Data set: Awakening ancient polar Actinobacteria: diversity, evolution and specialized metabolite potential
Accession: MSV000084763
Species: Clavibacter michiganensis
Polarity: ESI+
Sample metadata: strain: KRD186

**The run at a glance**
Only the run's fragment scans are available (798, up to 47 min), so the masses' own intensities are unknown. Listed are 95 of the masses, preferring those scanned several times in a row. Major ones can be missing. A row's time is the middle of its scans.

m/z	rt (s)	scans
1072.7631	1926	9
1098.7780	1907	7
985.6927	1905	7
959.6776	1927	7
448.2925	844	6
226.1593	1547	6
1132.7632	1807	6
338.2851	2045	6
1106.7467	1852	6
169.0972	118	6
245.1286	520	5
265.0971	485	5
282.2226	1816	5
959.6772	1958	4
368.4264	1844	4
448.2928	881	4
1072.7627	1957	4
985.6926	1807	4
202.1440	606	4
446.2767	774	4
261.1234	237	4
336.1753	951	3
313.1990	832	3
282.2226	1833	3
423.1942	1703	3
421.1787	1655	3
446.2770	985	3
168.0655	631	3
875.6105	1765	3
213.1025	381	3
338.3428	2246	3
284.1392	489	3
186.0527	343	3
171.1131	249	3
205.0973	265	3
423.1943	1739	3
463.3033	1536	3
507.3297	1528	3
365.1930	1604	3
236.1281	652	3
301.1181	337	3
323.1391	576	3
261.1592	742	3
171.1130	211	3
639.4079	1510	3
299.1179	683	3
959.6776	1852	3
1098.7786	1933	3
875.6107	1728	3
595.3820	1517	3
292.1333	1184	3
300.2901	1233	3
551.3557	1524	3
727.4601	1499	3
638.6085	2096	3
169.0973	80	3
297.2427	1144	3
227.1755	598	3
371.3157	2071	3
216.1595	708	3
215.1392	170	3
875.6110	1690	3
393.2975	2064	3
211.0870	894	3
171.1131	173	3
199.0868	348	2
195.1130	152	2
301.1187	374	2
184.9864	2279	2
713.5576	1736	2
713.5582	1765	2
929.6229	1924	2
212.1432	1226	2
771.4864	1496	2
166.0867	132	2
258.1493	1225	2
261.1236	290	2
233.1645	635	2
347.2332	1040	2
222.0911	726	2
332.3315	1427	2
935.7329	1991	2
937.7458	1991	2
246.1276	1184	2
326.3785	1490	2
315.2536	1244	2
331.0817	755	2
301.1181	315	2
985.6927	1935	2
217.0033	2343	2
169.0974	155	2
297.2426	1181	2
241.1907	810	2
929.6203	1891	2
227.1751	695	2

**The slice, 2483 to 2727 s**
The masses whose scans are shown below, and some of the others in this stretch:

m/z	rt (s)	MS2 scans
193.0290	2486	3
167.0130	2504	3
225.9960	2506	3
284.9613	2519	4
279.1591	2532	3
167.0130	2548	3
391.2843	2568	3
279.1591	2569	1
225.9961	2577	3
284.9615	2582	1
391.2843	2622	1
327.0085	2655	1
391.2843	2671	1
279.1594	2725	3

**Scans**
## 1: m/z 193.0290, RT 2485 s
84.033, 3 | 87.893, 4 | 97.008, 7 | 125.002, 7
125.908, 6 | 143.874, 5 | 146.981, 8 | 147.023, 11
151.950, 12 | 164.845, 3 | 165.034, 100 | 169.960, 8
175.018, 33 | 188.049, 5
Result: Neutral losses: H2O to 175.018, CO to 165.034, CH2O2 to 147.023.

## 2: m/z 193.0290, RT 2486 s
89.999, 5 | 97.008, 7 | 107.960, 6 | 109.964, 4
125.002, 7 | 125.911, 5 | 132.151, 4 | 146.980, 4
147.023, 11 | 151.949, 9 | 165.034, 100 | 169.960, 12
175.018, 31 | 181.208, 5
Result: Ranked ion formulas (unconfirmed): C5H9N2O4S+, score 0.55. If right, neutral C5H8N2O4S, [M+H]+. If C5H9N2O4S+: assigned ions: 175.018 C5H7N2O3S+, 165.034 C4H9N2O3S+, 147.023 C4H7N2O2S+. Neutral losses: H2O to 175.018, CO to 165.034, CH2O2 to 147.023.

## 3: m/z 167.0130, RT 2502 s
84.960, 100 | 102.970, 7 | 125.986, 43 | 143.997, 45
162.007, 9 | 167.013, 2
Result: Reads as inorganic or metal-containing ion.

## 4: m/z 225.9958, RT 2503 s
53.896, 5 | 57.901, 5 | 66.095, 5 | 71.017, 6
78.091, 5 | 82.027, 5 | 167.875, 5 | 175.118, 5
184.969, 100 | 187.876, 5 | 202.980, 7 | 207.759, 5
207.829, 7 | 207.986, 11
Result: Reads as iron adduct ion (FeC11H8NO+).

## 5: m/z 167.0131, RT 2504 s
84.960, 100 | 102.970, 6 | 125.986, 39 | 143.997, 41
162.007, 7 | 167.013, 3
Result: Reads as inorganic or metal-containing ion.

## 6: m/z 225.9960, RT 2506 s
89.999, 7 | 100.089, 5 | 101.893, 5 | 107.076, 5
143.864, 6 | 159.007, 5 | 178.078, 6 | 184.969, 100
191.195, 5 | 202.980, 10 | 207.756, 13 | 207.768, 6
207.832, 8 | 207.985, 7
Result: Reads as iron adduct ion (FeC11H8NO+).

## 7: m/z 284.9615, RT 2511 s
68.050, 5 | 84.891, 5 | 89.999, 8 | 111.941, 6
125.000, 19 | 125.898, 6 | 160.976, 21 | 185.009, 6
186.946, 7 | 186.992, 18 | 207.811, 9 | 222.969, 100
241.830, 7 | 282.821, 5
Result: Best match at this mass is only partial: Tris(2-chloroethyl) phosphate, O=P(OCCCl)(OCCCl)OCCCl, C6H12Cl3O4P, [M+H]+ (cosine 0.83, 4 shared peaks).

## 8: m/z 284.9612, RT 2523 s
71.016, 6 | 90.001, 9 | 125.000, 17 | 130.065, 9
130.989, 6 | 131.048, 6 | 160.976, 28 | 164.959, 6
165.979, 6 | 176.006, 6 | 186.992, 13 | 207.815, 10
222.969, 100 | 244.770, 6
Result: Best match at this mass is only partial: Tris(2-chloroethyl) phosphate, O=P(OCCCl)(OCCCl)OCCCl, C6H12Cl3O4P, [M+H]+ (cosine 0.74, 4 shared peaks).

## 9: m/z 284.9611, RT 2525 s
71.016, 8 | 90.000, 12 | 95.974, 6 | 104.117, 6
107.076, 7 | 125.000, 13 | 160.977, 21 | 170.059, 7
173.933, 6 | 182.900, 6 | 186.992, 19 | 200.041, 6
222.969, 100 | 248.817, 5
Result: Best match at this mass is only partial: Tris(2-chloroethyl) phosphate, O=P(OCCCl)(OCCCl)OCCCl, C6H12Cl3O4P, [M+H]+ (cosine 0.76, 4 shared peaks).

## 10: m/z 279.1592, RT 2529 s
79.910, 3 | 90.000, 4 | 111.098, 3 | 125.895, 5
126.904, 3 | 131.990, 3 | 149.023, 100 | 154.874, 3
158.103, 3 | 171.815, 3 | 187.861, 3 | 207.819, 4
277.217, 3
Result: Likely formula C16H22O4 ([M+H]+, ion C16H23O4+). This scan alone may not settle the call.
Candidates for C16H22O4 [M+H]+, with the chance of each:
- Dibutyl phthalate, CCCCOC(=O)c1ccccc1C(=O)OCCCC, p=0.24
- Diisobutyl phthalate, CC(C)COC(=O)c1ccccc1C(=O)OCC(C)C, p=0.07
- Octyl hydrogen phthalate, CCCCCCCCOC(=O)c1ccccc1C(=O)O, p=0.05
- 2-O-butan-2-yl 1-O-butyl benzene-1,2-dicarboxylate, CCCCOC(=O)c1ccccc1C(=O)OC(C)CC, p=0.04
- none of these, p=0.60
Annotated peaks:
- 149.023 C8H5O3+

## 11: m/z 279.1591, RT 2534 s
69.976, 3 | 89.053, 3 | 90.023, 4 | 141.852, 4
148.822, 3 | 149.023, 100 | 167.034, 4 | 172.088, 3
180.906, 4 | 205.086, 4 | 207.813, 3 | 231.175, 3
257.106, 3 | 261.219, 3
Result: Likely formula C16H22O4 ([M+H]+, ion C16H23O4+). Likely class: Benzene and substituted derivatives.
Annotated peaks:
- 205.086 C12H13O3+ (loss of C4H10O)
- 167.034 C8H7O4+
- 149.023 C8H5O3+

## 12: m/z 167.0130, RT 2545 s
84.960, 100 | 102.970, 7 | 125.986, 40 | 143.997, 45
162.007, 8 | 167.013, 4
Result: Reads as inorganic or metal-containing ion.

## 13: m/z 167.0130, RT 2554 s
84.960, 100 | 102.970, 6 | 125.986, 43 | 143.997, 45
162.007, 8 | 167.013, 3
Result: Reads as inorganic or metal-containing ion.

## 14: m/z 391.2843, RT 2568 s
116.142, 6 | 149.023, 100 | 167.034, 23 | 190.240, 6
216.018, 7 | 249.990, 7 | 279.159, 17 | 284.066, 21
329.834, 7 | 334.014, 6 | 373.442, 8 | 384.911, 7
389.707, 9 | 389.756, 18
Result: Ranked ion formulas (unconfirmed): C24H39O4+, score 0.09.

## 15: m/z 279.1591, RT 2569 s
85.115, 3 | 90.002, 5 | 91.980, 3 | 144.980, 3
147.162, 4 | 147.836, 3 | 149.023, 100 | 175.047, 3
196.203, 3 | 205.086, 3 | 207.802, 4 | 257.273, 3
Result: Tentatively Dibutyl phthalate, CCCCOC(=O)c1ccccc1C(=O)OCCCC or a related isomer (C16H22O4, [M+H]+).
Candidates for C16H22O4 [M+H]+, with the chance of each:
- Dibutyl phthalate, CCCCOC(=O)c1ccccc1C(=O)OCCCC, p=0.34
- none of these, p=0.66
Annotated peaks:
- 149.023 C8H5O3+

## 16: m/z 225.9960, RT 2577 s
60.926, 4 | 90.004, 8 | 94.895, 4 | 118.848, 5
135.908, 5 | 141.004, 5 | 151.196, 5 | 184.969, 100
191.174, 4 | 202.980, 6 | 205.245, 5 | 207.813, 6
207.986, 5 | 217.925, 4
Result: Reads as iron adduct ion (FeC11H8NO+).

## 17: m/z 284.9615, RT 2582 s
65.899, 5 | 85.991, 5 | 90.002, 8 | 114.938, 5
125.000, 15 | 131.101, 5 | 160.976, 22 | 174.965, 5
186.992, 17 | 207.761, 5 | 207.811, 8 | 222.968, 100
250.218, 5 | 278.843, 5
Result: Tentatively Tris(2-chloroethyl) phosphate, O=P(OCCCl)(OCCCl)OCCCl (C6H12Cl3O4P, [M+H]+).
Candidates for C6H12Cl3O4P [M+H]+, with the chance of each:
- Tris(2-chloroethyl) phosphate, O=P(OCCCl)(OCCCl)OCCCl, p=0.66
- none of these, p=0.34
Annotated peaks:
- 222.968 C4H10Cl2O4P+ (loss of C2H3Cl)

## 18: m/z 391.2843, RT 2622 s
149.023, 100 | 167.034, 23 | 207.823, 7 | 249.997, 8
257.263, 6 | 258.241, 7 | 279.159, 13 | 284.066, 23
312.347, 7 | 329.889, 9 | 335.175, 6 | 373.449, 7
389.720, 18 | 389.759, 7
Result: Ranked ion formulas (unconfirmed): C24H39O4+, score 0.12.

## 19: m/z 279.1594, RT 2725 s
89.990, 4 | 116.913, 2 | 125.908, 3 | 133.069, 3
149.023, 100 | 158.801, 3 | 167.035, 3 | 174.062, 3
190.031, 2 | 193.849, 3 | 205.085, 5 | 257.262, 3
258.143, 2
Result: Likely formula C16H22O4 ([M+H]+, ion C16H23O4+).
Annotated peaks:
- 149.023 C8H5O3+

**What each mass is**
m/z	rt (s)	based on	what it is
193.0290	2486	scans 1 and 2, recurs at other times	unknown (perhaps background, or a peak's tail)
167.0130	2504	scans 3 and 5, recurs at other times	probably an inorganic or metal-containing ion (perhaps background, or a peak's tail)
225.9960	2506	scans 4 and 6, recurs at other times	probably an iron adduct ion (perhaps background, or a peak's tail)
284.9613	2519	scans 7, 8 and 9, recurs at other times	unknown (perhaps background, or a peak's tail)
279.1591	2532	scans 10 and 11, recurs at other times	probably C16H22O4 [M+H]+ (perhaps background, or a peak's tail)
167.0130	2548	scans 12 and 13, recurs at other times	probably an inorganic or metal-containing ion (perhaps background, or a peak's tail)
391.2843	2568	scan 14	unknown
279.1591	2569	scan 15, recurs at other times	tentatively Dibutyl phthalate or an isomer, C16H22O4 [M+H]+, usually a lab contaminant (perhaps background, or a peak's tail)
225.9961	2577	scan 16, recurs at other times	probably an iron adduct ion (perhaps background, or a peak's tail)
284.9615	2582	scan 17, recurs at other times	tentatively Tris(2-chloroethyl) phosphate, C6H12Cl3O4P [M+H]+, usually a lab contaminant (perhaps background, or a peak's tail)
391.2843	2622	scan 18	unknown
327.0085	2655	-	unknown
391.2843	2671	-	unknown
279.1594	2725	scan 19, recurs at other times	probably C16H22O4 [M+H]+ (perhaps background, or a peak's tail)